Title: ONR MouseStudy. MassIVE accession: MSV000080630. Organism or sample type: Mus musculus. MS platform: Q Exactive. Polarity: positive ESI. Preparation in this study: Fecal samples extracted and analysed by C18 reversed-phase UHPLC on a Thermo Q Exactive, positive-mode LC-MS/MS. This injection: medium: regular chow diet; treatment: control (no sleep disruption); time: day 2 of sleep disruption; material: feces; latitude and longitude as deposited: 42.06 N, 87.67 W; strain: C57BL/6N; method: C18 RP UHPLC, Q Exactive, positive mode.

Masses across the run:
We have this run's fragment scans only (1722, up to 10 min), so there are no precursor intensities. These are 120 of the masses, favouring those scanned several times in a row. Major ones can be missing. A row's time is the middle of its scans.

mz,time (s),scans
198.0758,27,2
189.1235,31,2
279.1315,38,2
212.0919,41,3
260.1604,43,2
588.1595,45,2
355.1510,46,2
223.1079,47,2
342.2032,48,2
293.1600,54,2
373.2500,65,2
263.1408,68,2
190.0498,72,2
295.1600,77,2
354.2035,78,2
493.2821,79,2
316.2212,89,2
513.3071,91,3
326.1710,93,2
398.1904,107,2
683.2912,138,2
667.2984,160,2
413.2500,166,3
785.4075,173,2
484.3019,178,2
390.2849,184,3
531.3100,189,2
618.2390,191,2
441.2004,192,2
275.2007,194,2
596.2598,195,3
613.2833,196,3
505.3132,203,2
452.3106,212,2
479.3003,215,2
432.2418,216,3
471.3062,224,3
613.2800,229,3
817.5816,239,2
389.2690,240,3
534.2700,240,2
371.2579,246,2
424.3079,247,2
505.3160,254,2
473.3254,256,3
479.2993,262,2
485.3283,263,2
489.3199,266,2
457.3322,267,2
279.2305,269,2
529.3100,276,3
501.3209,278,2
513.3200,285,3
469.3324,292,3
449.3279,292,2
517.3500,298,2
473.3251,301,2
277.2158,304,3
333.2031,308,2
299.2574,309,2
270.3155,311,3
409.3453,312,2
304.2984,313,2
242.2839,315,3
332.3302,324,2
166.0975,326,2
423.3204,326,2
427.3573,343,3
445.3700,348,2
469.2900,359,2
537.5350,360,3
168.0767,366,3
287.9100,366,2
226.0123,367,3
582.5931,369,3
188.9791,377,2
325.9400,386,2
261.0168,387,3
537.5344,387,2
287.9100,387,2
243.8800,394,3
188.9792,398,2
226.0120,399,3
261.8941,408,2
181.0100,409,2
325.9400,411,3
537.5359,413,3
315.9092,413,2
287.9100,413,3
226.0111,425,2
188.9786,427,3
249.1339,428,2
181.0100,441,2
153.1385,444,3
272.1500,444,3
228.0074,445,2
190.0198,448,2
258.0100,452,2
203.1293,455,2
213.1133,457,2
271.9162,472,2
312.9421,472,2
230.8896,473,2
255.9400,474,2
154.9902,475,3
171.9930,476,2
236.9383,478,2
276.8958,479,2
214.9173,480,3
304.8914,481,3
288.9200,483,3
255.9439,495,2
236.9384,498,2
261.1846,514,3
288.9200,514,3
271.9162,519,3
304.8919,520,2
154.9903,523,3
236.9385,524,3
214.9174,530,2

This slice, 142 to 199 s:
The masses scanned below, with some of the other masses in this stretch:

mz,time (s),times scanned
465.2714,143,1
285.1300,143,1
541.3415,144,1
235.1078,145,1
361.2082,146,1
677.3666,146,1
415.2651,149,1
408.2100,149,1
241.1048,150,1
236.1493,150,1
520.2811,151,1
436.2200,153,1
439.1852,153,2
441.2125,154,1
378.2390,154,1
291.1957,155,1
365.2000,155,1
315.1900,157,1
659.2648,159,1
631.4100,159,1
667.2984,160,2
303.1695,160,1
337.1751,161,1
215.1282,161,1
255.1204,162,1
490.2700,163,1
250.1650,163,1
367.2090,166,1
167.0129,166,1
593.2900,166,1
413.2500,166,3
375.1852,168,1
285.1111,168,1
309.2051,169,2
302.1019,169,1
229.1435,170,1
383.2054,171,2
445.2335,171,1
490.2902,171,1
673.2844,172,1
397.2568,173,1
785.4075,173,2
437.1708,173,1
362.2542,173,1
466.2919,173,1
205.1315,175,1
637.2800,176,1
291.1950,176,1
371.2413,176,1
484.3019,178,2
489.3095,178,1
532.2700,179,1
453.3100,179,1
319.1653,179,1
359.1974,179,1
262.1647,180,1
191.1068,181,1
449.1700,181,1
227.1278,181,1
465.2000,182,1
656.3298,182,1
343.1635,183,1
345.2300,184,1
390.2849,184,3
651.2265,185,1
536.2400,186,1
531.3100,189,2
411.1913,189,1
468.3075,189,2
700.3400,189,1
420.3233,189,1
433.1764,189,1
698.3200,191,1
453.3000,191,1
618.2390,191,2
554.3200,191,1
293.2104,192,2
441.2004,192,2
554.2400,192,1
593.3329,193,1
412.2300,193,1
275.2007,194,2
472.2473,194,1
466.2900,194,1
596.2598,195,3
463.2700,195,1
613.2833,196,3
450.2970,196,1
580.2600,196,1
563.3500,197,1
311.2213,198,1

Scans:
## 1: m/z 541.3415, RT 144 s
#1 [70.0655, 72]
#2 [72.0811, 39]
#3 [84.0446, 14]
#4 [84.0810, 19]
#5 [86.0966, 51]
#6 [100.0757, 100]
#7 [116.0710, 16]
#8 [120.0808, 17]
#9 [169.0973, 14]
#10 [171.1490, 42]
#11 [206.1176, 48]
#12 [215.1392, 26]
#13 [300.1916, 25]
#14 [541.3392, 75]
C30H45N4O5+; most likely C30H44N4O5 as [M+H]+. No structure assigned. Likely class: Phenols. This scan alone may not settle the call.
Peak assignments: m/z 70.0655 C4H8N+; m/z 72.0811 C4H10N+; m/z 84.0446 C4H6NO+; m/z 84.0810 C5H10N+; m/z 86.0966 C5H12N+; m/z 100.0757 C5H10NO+; m/z 116.0710 C5H10NO2+; m/z 120.0808 C8H10N+; m/z 169.0973 C8H13N2O2+; m/z 171.1490 C9H19N2O+; m/z 206.1176 C12H16NO2+; m/z 215.1392 C10H19N2O3+; m/z 300.1916 C14H26N3O4+; m/z 541.3392 precursor
Possible structures for C30H44N4O5 [M+H]+ (probability): CC(=O)NCCCNCCCCN(CCCNC(=O)CCc1ccc(O)cc1)C(=O)CCc1ccc(O)cc1 (in silico) (14%); other (86%)

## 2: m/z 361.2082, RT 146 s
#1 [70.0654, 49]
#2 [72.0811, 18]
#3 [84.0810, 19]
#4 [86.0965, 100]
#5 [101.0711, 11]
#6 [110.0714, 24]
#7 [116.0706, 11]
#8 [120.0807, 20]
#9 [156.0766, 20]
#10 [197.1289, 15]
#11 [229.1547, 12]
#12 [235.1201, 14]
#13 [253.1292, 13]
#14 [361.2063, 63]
Ion formula probably C15H29N4O6+. This spectrum alone may not be enough to confirm it.
Peak assignments: m/z 70.0654 C4H8N+; m/z 72.0811 C4H10N+; m/z 84.0810 C5H10N+; m/z 86.0965 C5H12N+; m/z 101.0711 C4H9N2O+; m/z 110.0714 C5H8N3+; m/z 116.0706 C5H10NO2+; m/z 120.0807 C8H10N+; m/z 156.0766 C6H10N3O2+; m/z 197.1289 C10H17N2O2+; m/z 229.1547 C11H21N2O3+; m/z 235.1201 C13H17NO3+•; m/z 253.1292 C13H19NO4+•; m/z 361.2063 precursor
Possible structures for C15H28N4O6 [M+H]+ (probability): CC(C)C(NC(=O)C(CO)NC(=O)C(NC(=O)CN)C(C)C)C(=O)O (in silico) (11%); other (89%)

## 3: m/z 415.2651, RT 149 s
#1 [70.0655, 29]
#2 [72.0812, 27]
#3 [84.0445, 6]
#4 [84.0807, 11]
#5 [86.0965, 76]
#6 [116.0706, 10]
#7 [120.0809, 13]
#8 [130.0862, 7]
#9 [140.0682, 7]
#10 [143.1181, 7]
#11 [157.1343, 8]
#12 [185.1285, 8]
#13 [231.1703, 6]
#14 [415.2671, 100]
By mass alone: 157.1343 C8H17N2O+, 120.0809 C8H10N+, 116.0706 C5H10NO2+, 86.0965 C5H12N+, 84.0807 C5H10N+, 84.0445 C4H6NO+, 72.0812 C4H10N+, 70.0655 C4H8N+. No formula scored well. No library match.

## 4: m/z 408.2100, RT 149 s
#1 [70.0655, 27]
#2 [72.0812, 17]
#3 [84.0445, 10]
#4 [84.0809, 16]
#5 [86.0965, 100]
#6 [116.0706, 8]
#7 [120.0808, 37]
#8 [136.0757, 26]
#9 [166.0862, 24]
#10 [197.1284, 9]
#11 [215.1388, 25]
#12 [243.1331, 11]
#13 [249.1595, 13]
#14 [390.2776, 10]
C20H30N3O6+; most likely C20H29N3O6 as [M+H]+. No structure assigned. Likely class: Polypeptides.
Peak assignments: m/z 70.0655 C4H8N+; m/z 72.0812 C4H10N+; m/z 84.0445 C4H6NO+; m/z 84.0809 C5H10N+; m/z 86.0965 C5H12N+; m/z 116.0706 C5H10NO2+; m/z 120.0808 C8H10N+; m/z 136.0757 C8H10NO+; m/z 166.0862 C9H12NO2+; m/z 197.1284 C10H17N2O2+; m/z 215.1388 C10H19N2O3+; m/z 243.1331 C11H19N2O4+; m/z 249.1595 C14H21N2O2+
Possible structures for C20H29N3O6 [M+H]+ (probability): Glu-Phe-Ile, CCC(C)C(NC(=O)C(Cc1ccccc1)NC(=O)C(N)CCC(=O)O)C(=O)O (10%); Glu-Ile-Phe, CCC(C)C(NC(=O)C(N)CCC(=O)O)C(=O)NC(Cc1ccccc1)C(=O)O (7%); other (83%)

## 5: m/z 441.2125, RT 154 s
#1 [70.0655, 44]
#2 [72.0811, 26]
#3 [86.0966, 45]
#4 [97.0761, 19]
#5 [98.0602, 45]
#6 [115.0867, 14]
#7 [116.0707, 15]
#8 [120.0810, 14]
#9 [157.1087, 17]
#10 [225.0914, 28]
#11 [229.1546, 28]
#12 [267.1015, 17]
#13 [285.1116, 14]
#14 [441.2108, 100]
C23H29N4O5+; most likely C23H28N4O5 as [M+H]+. No structure assigned.
Peak assignments: m/z 70.0655 C4H8N+; m/z 72.0811 C4H10N+; m/z 86.0966 C5H12N+; m/z 97.0761 C5H9N2+; m/z 98.0602 C5H8NO+; m/z 115.0867 C5H11N2O+; m/z 116.0707 C5H10NO2+; m/z 120.0810 C8H10N+; m/z 157.1087 C6H13N4O+; m/z 225.0914 C15H13O2+; m/z 229.1546 C11H21N2O3+; m/z 267.1015 C17H15O3+; m/z 285.1116 C17H17O4+; m/z 441.2108 precursor
Possible structures for C23H28N4O5 [M+H]+ (probability): N=C(N)NCCCCNC(=O)C1c2cc(CCC(=O)O)ccc2OC1c1ccc(O)cc1 (in silico) (13%); N=C(N)NCCCCNC(=O)C1C(c2ccc(O)cc2)C(C(=O)O)C1c1ccc(O)cc1 (in silico) (3%); other (84%)

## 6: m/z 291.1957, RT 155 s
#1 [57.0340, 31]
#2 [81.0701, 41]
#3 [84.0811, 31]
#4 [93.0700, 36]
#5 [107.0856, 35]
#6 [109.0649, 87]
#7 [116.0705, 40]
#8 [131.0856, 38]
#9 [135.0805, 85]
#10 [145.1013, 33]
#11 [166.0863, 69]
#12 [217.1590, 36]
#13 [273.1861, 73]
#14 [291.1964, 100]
Neutral losses: H2O to 273.1861. By mass alone: 145.1013 C11H13+, 131.0856 C10H11+, 107.0856 C8H11+, 93.0700 C7H9+, 84.0811 C5H10N+, 81.0701 C6H9+, 57.0340 C3H5O+. No formula scored well. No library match.

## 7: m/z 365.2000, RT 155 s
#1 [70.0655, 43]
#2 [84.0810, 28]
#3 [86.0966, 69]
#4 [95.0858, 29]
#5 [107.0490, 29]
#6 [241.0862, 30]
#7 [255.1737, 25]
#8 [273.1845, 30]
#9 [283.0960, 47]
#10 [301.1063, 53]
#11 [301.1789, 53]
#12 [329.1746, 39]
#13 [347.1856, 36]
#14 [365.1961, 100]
By mass alone: 95.0858 C7H11+, 86.0966 C5H12N+, 84.0810 C5H10N+, 70.0655 C4H8N+. No formula scored well. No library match.

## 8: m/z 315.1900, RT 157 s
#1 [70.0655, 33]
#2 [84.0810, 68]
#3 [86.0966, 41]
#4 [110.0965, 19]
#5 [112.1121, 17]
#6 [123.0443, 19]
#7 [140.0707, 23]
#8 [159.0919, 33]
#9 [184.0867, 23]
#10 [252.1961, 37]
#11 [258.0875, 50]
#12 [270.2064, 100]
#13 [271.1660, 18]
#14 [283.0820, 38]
Neutral losses: C8H13NO5 to 112.1121. By mass alone: 112.1121 C7H14N+, 110.0965 C7H12N+, 86.0966 C5H12N+, 84.0810 C5H10N+, 70.0655 C4H8N+. No formula scored well. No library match.

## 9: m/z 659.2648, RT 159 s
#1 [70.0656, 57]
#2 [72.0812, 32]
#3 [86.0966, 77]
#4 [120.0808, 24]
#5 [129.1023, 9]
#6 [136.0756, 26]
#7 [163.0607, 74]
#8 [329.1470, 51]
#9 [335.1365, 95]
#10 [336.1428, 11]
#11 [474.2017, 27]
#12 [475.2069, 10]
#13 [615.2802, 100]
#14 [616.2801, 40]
C33H40N4NaO9+; most likely C33H40N4O9 as [M+Na]+. No structure assigned. This ion alone may not settle the call.
Peak assignments: m/z 70.0656 C4H8N+; m/z 72.0812 C4H10N+; m/z 86.0966 C5H12N+; m/z 120.0808 C8H10N+; m/z 129.1023 C6H13N2O+; m/z 136.0756 C8H10NO+; m/z 615.2802 C32H40N4NaO7+ (CO2 lost)

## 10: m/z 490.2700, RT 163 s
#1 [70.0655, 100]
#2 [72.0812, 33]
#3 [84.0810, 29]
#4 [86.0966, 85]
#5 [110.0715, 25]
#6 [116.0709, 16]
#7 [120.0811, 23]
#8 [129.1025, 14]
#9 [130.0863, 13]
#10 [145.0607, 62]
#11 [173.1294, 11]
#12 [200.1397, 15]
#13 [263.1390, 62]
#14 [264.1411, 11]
By mass alone: 120.0811 C8H10N+, 116.0709 C5H10NO2+, 86.0966 C5H12N+, 84.0810 C5H10N+, 72.0812 C4H10N+, 70.0655 C4H8N+. No formula scored well. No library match.

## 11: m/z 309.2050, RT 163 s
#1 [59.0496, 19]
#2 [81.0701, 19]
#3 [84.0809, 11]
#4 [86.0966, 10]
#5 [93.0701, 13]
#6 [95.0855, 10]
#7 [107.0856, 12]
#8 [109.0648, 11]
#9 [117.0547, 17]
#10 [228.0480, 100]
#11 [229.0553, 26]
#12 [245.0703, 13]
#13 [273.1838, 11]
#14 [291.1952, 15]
Neutral losses: H2O to 291.1952, 2 H2O to 273.1838. By mass alone: 117.0547 C5H9O3+, 107.0856 C8H11+, 95.0855 C7H11+, 93.0701 C7H9+, 86.0966 C5H12N+, 84.0809 C5H10N+, 81.0701 C6H9+, 59.0496 C3H7O+. No formula scored well. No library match.

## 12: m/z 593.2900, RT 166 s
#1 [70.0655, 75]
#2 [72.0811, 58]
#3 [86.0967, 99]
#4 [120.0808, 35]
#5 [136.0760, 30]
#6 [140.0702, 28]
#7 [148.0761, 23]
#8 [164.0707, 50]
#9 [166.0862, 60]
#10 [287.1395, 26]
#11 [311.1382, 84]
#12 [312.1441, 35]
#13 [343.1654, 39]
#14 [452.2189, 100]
By mass alone: 120.0808 C8H10N+, 86.0967 C5H12N+, 72.0811 C4H10N+, 70.0655 C4H8N+. No formula scored well. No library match.

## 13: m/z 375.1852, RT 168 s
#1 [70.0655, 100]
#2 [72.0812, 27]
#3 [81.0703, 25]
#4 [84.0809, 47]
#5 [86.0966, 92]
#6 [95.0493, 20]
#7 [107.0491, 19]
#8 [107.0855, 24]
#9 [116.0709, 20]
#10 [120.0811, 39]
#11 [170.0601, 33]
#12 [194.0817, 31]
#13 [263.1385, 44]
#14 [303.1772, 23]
By mass alone: 120.0811 C8H10N+, 116.0709 C5H10NO2+, 107.0855 C8H11+, 86.0966 C5H12N+, 84.0809 C5H10N+, 81.0703 C6H9+, 72.0812 C4H10N+, 70.0655 C4H8N+. No formula scored well. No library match.

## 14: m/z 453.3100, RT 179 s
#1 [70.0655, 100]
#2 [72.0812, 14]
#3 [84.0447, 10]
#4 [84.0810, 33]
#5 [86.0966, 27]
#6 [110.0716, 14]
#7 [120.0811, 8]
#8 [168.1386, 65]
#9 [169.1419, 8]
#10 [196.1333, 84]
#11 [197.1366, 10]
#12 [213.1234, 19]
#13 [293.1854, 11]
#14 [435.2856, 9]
By mass alone: 120.0811 C8H10N+, 86.0966 C5H12N+, 84.0810 C5H10N+, 84.0447 C4H6NO+, 72.0812 C4H10N+, 70.0655 C4H8N+. Ranked ion formulas (unconfirmed): C28H41N2O3+ 0.29. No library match.

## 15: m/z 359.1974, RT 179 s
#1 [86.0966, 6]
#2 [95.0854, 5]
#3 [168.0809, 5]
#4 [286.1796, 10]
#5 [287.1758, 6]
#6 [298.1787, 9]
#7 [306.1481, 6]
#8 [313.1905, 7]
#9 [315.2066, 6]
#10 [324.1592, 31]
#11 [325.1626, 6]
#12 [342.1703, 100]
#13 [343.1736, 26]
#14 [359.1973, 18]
C20H27N2O4+; most likely C20H26N2O4 as [M+H]+. No structure assigned.
Peak assignments: m/z 86.0966 C5H12N+; m/z 95.0854 C7H11+; m/z 168.0809 C12H10N+; m/z 286.1796 C18H24NO2+ (C2H3NO2 lost); m/z 287.1758 C17H23N2O2+ (C3H4O2 lost); m/z 298.1787 C19H24NO2+ (CH3NO2 lost); m/z 306.1481 C20H20NO2+ (2 H2O + NH3 lost); m/z 313.1905 C19H25N2O2+ (CH2O2 lost); m/z 315.2066 C19H27N2O2+ (CO2 lost); m/z 324.1592 C20H22NO3+ (H2O + NH3 lost); m/z 342.1703 C20H24NO4+ (NH3 lost); m/z 359.1973 precursor
Possible structures for C20H26N2O4 [M+H]+ (probability): O=C(O)CCCCCCCC1NC(C(=O)O)Cc2c1[nH]c1ccccc21 (in silico) (17%); other (83%)

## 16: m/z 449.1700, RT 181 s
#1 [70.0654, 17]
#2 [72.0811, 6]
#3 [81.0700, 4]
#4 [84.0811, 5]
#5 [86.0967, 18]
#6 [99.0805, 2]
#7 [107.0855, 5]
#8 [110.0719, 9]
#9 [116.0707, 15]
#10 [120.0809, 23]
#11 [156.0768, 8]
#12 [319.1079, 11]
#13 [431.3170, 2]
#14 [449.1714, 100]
By mass alone: 120.0809 C8H10N+, 116.0707 C5H10NO2+, 107.0855 C8H11+, 86.0967 C5H12N+, 84.0811 C5H10N+, 81.0700 C6H9+, 72.0811 C4H10N+, 70.0654 C4H8N+. Ranked ion formulas (unconfirmed): C25H25N2O6+ 0.21. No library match.

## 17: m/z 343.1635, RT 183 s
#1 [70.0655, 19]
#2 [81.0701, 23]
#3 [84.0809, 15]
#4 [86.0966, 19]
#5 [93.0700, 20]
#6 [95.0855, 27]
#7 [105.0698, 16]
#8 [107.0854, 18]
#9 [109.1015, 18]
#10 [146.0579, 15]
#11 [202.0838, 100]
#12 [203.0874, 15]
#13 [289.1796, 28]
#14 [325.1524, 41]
C17H24N2NaO4+; most likely C17H24N2O4 as [M+Na]+. No structure assigned. This ion alone may not settle the call.
Peak assignments: m/z 70.0655 C4H8N+; m/z 81.0701 C6H9+; m/z 84.0809 C5H10N+; m/z 86.0966 C5H12N+; m/z 93.0700 C7H9+; m/z 95.0855 C7H11+; m/z 105.0698 C8H9+; m/z 107.0854 C8H11+; m/z 109.1015 C8H13+; m/z 146.0579 C7H9NNaO+; m/z 202.0838 C10H13NNaO2+; m/z 325.1524 C17H22N2NaO3+ (H2O lost)

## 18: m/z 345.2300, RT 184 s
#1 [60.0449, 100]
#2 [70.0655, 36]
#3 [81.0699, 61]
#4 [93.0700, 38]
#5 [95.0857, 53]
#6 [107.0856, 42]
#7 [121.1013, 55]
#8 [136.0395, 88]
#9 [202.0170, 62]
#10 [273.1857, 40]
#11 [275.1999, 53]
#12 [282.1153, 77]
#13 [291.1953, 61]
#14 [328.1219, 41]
By mass alone: 121.1013 C9H13+, 107.0856 C8H11+, 95.0857 C7H11+, 93.0700 C7H9+, 81.0699 C6H9+, 70.0655 C4H8N+, 60.0449 C2H6NO+. No formula scored well. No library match.

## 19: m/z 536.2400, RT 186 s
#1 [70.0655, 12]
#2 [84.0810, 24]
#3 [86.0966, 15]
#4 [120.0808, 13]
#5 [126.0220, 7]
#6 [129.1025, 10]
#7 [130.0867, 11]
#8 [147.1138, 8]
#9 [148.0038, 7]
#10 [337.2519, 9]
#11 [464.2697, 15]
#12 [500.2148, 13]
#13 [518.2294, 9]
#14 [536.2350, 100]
Neutral losses: H2O to 518.2294. By mass alone: 120.0808 C8H10N+, 86.0966 C5H12N+, 84.0810 C5H10N+, 70.0655 C4H8N+. No formula scored well. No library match.

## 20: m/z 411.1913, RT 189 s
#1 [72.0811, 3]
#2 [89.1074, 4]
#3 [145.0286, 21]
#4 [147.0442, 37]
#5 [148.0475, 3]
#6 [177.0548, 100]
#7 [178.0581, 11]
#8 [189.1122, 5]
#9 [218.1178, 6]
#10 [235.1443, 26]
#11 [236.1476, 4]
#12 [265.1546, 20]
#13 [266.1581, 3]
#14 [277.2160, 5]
[M+H]+ of C23H26N2O5, probably COc1cc(C=CC(=O)NCCCCNC(=O)C=Cc2ccc(O)cc2)ccc1O. Likely class: Cinnamic acids and derivatives.
Peak assignments: m/z 145.0286 C9H5O2+; m/z 147.0442 C9H7O2+ coumaroyl acylium; m/z 177.0548 C10H9O3+ feruloyl acylium; m/z 189.1122 C9H17O4+; m/z 218.1178 C13H16NO2+ (*CCCCNC(=O)C=Cc1ccc(O)cc1); m/z 235.1443 C13H19N2O2+ (*NCCCCNC(=O)C=Cc1ccc(O)cc1); m/z 265.1546 C14H21N2O3+
Possible structures for C23H26N2O5 [M+H]+ (probability): COc1cc(C=CC(=O)NCCCCNC(=O)C=Cc2ccc(O)cc2)ccc1O (72%); Coumaroyl feruloylputrescine, COc1cc(C=CC(=O)N(CCCCN)C(=O)C=Cc2ccc(O)cc2)ccc1O (4%); other (24%)

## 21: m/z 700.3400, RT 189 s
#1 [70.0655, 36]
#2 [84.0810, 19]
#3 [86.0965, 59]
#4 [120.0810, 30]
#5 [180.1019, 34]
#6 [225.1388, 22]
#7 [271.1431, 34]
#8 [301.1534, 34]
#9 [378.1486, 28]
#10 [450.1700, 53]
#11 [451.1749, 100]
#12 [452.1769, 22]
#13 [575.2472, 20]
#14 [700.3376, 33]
By mass alone: 120.0810 C8H10N+, 86.0965 C5H12N+, 84.0810 C5H10N+, 70.0655 C4H8N+. No formula scored well. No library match.

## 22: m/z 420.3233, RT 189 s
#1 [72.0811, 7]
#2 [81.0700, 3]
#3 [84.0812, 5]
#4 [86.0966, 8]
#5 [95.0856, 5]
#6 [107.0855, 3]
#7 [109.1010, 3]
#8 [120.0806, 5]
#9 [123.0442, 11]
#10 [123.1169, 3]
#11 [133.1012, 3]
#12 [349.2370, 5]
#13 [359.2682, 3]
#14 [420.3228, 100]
By mass alone: 133.1012 C10H13+, 123.1169 C9H15+, 120.0806 C8H10N+, 109.1010 C8H13+, 107.0855 C8H11+, 95.0856 C7H11+, 86.0966 C5H12N+, 84.0812 C5H10N+, 81.0700 C6H9+, 72.0811 C4H10N+. No formula scored well. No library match.

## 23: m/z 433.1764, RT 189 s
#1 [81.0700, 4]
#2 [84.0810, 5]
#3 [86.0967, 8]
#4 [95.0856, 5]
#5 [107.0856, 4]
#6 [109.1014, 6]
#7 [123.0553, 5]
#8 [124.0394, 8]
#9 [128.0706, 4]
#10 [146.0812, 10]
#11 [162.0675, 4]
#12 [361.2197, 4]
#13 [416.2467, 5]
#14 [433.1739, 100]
Comes out with scan 20, and together they fit one molecule, C23H26N2O5, as [M+H]+ there and [M+Na]+ here. [M+Na]+ of C23H26N2O5; best candidate, uncertain: COc1cc(C=CC(=O)NCCCCNC(=O)C=Cc2ccc(O)cc2)ccc1O. This ion alone may not settle the call.
Peak assignments: m/z 81.0700 C6H9+; m/z 84.0810 C5H10N+; m/z 86.0967 C5H12N+; m/z 95.0856 C7H11+; m/z 107.0856 C8H11+; m/z 109.1014 C8H13+; m/z 123.0553 C6H7N2O+; m/z 124.0394 C6H6NO2+; m/z 128.0706 C6H10NO2+; m/z 146.0812 C6H12NO3+; m/z 162.0675 C10H10O2+•; m/z 433.1739 precursor

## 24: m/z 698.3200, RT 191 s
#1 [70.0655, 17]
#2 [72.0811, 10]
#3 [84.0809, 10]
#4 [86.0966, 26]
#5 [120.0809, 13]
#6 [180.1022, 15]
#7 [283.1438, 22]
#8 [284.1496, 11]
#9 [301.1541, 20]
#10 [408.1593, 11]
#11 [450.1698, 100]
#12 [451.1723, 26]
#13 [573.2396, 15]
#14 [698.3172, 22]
C35H48N5O8S+; most likely C35H47N5O8S as [M+H]+. No structure assigned. This scan alone may not settle the call.
Peak assignments: m/z 70.0655 C4H8N+; m/z 72.0811 C4H10N+; m/z 84.0809 C5H10N+; m/z 86.0966 C5H12N+; m/z 120.0809 C8H10N+; m/z 180.1022 C10H14NO2+; m/z 408.1593 C19H26N3O5S+; m/z 450.1698 C21H28N3O6S+; m/z 698.3172 precursor

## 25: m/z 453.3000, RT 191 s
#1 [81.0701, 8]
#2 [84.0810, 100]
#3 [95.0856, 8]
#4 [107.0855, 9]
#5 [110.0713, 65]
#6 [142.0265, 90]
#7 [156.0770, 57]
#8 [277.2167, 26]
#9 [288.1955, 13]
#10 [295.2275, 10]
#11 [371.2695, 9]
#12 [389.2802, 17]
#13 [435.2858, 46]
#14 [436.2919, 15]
By mass alone: 107.0855 C8H11+, 95.0856 C7H11+, 84.0810 C5H10N+, 81.0701 C6H9+. No formula scored well. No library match.

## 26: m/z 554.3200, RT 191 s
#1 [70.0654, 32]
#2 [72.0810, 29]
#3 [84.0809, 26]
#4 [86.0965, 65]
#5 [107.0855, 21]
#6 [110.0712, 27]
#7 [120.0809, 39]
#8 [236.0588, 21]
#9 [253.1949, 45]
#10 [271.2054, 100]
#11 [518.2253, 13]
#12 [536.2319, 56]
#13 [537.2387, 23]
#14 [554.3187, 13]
By mass alone: 120.0809 C8H10N+, 107.0855 C8H11+, 86.0965 C5H12N+, 84.0809 C5H10N+, 72.0810 C4H10N+, 70.0654 C4H8N+. No formula scored well. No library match.

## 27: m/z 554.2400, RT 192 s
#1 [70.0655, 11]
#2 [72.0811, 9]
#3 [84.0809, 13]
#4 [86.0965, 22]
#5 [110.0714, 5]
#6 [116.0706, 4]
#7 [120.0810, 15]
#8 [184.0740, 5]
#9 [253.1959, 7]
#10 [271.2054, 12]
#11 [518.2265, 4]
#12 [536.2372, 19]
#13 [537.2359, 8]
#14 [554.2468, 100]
By mass alone: 120.0810 C8H10N+, 116.0706 C5H10NO2+, 86.0965 C5H12N+, 84.0809 C5H10N+, 72.0811 C4H10N+, 70.0655 C4H8N+. Ranked ion formulas (unconfirmed): C23H40NO14+ 0.14. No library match.

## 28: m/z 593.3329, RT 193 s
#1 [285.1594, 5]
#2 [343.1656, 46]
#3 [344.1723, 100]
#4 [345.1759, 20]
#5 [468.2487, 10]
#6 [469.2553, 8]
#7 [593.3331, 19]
C33H45N4O6+; most likely C33H44N4O6 as [M+H]+. No structure assigned. Likely class: Tetrapyrroles and derivatives.
Peak assignments: m/z 285.1594 C17H21N2O2+; m/z 343.1656 C19H23N2O4+; m/z 344.1723 C19H24N2O4+•; m/z 468.2487 C26H34N3O5+; m/z 469.2553 C28H37O6+; m/z 593.3331 precursor
Possible structures for C33H44N4O6 [M+H]+ (probability): CCC1=C(C)C(Cc2[nH]c(C=C3N=C(CC4NC(=O)C(C)C4CC)C(C)=C3CCC(=O)O)c(CCC(=O)O)c2C)NC1=O (in silico) (16%); other (84%)

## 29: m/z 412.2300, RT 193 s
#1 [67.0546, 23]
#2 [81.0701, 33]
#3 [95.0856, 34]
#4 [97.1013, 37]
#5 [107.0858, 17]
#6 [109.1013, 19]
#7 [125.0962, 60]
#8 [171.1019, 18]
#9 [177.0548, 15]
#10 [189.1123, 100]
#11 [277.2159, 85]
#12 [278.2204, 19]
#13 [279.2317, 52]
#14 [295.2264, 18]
By mass alone: 109.1013 C8H13+, 107.0858 C8H11+, 97.1013 C7H13+, 95.0856 C7H11+, 81.0701 C6H9+, 67.0546 C5H7+. Ranked ion formulas (unconfirmed): C21H34NO7+ 0.09. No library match.

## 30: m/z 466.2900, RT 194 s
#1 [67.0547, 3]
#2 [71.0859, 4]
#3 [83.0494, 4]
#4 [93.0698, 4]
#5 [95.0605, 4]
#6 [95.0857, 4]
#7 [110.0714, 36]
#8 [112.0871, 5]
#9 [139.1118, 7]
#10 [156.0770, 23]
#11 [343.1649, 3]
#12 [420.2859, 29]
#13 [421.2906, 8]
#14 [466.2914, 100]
Ion formula probably C24H40N3O6+.
Peak assignments: m/z 67.0547 C5H7+; m/z 71.0859 C5H11+; m/z 83.0494 C5H7O+; m/z 93.0698 C7H9+; m/z 95.0605 C5H7N2+; m/z 95.0857 C7H11+; m/z 110.0714 C5H8N3+; m/z 112.0871 C5H10N3+; m/z 139.1118 C9H15O+; m/z 156.0770 C6H10N3O2+; m/z 420.2859 C23H38N3O4+ (CH2O2 lost); m/z 466.2914 precursor

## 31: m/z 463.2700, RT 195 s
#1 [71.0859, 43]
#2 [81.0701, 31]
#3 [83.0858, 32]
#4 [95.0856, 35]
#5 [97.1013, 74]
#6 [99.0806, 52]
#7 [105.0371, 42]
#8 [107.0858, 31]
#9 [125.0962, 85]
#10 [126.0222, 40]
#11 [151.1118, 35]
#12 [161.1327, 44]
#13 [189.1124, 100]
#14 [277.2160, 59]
By mass alone: 161.1327 C12H17+, 107.0858 C8H11+, 97.1013 C7H13+, 95.0856 C7H11+, 83.0858 C6H11+, 81.0701 C6H9+, 71.0859 C5H11+. No formula scored well. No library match.

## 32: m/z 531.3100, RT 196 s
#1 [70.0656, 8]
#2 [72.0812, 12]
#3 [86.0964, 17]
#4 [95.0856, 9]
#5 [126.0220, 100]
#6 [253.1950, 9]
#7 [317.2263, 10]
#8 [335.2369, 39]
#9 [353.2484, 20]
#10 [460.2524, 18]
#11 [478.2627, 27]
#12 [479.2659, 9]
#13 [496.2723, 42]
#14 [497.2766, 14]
Ion formula probably C26H47N2O7S+. Likely class: Steroids and steroid derivatives.
Peak assignments: m/z 70.0656 C4H8N+; m/z 72.0812 C4H10N+; m/z 86.0964 C5H12N+; m/z 95.0856 C7H11+; m/z 126.0220 C2H8NO3S+; m/z 253.1950 C19H25+; m/z 460.2524 C26H38NO4S+; m/z 478.2627 C26H40NO5S+ (2 H2O + NH3 lost); m/z 496.2723 C26H42NO6S+ (H2O + NH3 lost)
Possible structures for C26H43NO7S [M+NH4]+ (probability): CC(CCC(=O)NCCS(=O)(=O)O)C1CCC2C3C(=O)C(O)C4CC(O)CCC4(C)C3CCC12C (in silico) (14%); other (86%)

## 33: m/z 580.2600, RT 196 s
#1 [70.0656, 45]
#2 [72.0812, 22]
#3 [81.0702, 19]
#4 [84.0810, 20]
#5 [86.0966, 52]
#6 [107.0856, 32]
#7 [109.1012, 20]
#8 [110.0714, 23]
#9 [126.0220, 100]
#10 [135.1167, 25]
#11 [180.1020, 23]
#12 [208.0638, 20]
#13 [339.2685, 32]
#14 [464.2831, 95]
C26H46NO9S2+; most likely C26H45NO9S2 as [M+H]+. No structure assigned.
Peak assignments: m/z 70.0656 C4H8N+; m/z 72.0812 C4H10N+; m/z 81.0702 C6H9+; m/z 84.0810 C5H10N+; m/z 86.0966 C5H12N+; m/z 107.0856 C8H11+; m/z 109.1012 C8H13+; m/z 126.0220 C2H8NO3S+; m/z 135.1167 C10H15+; m/z 180.1020 C10H14NO2+; m/z 208.0638 C7H14NO4S+; m/z 339.2685 C24H35O+
Possible structures for C26H45NO9S2 [M+H]+ (probability): taurodeoxycholic acid 3-sulfate, CC(CCC(=O)NCCS(=O)(=O)O)C1CCC2C3CCC4CC(OS(=O)(=O)O)CCC4(C)C3CC(O)C12C (10%); other (90%)

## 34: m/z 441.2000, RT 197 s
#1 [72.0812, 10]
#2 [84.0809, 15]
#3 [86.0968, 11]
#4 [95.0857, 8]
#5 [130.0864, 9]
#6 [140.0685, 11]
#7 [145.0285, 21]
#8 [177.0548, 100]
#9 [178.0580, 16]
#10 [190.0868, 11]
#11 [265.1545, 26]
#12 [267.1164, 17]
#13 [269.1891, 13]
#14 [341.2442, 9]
Likely Diferuloyl putrescine, COc1cc(C=CC(=O)NCCCCNC(=O)C=Cc2ccc(O)c(OC)c2)ccc1O or a close isomer (C24H28N2O6, [M+H]+).
Peak assignments: m/z 72.0812 C4H10N+; m/z 84.0809 C5H10N+; m/z 86.0968 C5H12N+; m/z 95.0857 C7H11+; m/z 130.0864 C6H12NO2+; m/z 145.0285 C9H5O2+; m/z 177.0548 C10H9O3+; m/z 190.0868 C11H12NO2+; m/z 265.1545 C14H21N2O3+; m/z 267.1164 C21H15+; m/z 269.1891 C19H25O+
Possible structures for C24H28N2O6 [M+H]+ (probability): Diferuloyl putrescine, COc1cc(C=CC(=O)NCCCCNC(=O)C=Cc2ccc(O)c(OC)c2)ccc1O (44%); COc1ccc(C=CC(=O)NCCCCNC(=O)C=Cc2ccc(OC)c(O)c2)cc1O (7%); COc1cc(C=CC(=O)N(CCCCN)C(=O)C=Cc2ccc(O)c(OC)c2)ccc1O (5%); other (44%)

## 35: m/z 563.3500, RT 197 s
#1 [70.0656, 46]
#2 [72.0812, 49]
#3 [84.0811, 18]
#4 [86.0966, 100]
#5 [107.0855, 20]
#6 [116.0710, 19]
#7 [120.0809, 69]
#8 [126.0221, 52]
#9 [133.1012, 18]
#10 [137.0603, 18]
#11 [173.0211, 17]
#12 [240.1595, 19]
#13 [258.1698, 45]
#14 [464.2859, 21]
By mass alone: 133.1012 C10H13+, 120.0809 C8H10N+, 116.0710 C5H10NO2+, 107.0855 C8H11+, 86.0966 C5H12N+, 84.0811 C5H10N+, 72.0812 C4H10N+, 70.0656 C4H8N+. No formula scored well. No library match.

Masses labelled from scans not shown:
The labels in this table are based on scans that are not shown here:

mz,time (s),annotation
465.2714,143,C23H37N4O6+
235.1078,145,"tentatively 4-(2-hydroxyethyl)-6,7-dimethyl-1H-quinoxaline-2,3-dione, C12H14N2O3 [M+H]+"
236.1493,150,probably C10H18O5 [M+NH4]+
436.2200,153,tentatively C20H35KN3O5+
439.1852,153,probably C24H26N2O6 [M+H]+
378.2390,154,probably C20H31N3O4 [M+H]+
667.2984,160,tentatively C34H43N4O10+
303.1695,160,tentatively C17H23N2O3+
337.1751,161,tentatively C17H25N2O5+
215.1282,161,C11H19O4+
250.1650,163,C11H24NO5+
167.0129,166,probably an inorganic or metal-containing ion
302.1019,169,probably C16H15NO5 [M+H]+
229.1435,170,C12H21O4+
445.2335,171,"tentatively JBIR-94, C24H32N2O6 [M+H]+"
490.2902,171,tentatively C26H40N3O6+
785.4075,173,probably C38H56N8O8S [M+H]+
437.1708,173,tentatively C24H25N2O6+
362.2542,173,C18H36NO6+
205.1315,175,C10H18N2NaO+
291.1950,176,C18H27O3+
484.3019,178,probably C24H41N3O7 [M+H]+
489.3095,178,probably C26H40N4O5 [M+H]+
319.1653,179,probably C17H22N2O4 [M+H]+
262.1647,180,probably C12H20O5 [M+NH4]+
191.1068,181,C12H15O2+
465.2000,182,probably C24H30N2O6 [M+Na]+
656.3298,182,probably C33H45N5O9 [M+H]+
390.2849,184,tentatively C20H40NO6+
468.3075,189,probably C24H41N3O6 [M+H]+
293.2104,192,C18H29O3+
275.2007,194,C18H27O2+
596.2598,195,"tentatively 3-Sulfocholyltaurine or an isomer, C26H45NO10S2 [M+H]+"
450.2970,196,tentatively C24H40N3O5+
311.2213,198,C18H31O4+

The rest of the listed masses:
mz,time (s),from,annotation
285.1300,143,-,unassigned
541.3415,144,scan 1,probably C30H44N4O5 [M+H]+
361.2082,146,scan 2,tentatively C15H29N4O6+
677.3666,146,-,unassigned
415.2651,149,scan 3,unassigned
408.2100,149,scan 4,probably C20H29N3O6 [M+H]+
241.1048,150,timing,probably [M+Na]+ of the molecule that gives 236.1493 (C10H18O5)
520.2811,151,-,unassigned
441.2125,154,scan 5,probably C23H28N4O5 [M+H]+
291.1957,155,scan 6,unassigned
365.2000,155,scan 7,unassigned
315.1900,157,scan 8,unassigned
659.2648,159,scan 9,probably C33H40N4O9 [M+Na]+
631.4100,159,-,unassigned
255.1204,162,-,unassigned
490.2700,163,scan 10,unassigned
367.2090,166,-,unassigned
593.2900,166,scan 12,unassigned
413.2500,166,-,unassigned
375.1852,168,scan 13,unassigned
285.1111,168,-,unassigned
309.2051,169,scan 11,unassigned
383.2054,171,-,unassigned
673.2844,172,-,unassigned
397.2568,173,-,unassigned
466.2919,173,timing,probably [M+H-H2O]+ of the molecule that gives 484.3019 (C24H41N3O7)
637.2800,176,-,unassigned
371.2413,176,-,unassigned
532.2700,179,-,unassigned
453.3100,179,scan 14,unassigned
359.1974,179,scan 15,probably C20H26N2O4 [M+H]+
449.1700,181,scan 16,unassigned
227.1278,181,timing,probably [M+H-H2O]+ of the molecule that gives 262.1647 (C12H20O5)
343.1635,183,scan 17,probably C17H24N2O4 [M+Na]+
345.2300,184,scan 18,unassigned
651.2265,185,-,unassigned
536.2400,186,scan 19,unassigned
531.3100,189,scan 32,tentatively C26H47N2O7S+
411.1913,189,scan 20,"likely COc1cc(C=CC(=O)NCCCCNC(=O)C=Cc2ccc(O)cc2)ccc1O, C23H26N2O5 [M+H]+"
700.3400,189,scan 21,unassigned
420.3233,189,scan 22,unassigned
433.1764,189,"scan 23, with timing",probably [M+Na]+ of the molecule that gives 411.1913 (C23H26N2O5)
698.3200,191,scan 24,probably C35H47N5O8S [M+H]+
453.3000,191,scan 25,unassigned
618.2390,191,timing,probably [M+Na]+ of the molecule that gives 596.2598 (tentatively 3-Sulfocholyltaurine or an isomer)
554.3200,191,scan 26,unassigned
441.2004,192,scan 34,"likely Diferuloyl putrescine or an isomer, C24H28N2O6 [M+H]+"
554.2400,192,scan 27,unassigned
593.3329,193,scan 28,probably C33H44N4O6 [M+H]+
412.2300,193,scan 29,unassigned
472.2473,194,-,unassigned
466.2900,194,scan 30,tentatively C24H40N3O6+
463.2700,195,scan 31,unassigned
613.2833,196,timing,probably [M+NH4]+ of the molecule that gives 596.2598 (tentatively 3-Sulfocholyltaurine or an isomer)
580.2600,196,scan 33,probably C26H45NO9S2 [M+H]+
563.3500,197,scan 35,unassigned

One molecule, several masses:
- At 150 s, 2 masses probably come from one molecule, C10H18O5: 236.1493 [M+NH4]+ and 241.1048 [M+Na]+.
- At 178 s, 2 masses probably come from one molecule, C24H41N3O7: 484.3019 [M+H]+ and 466.2919 [M+H-H2O]+.
- At 180 s, 2 masses probably come from one molecule, C12H20O5: 262.1647 [M+NH4]+ and 227.1278 [M+H-H2O]+.
- At 189 s, 2 masses probably come from one molecule, likely COc1cc(C=CC(=O)NCCCCNC(=O)C=Cc2ccc(O)cc2)ccc1O (C23H26N2O5): 411.1913 [M+H]+ and 433.1764 [M+Na]+.
- At 195 s, 3 masses probably come from one molecule, tentatively 3-Sulfocholyltaurine or an isomer (C26H45NO10S2): 596.2598 [M+H]+, 618.2390 [M+Na]+ and 613.2833 [M+NH4]+.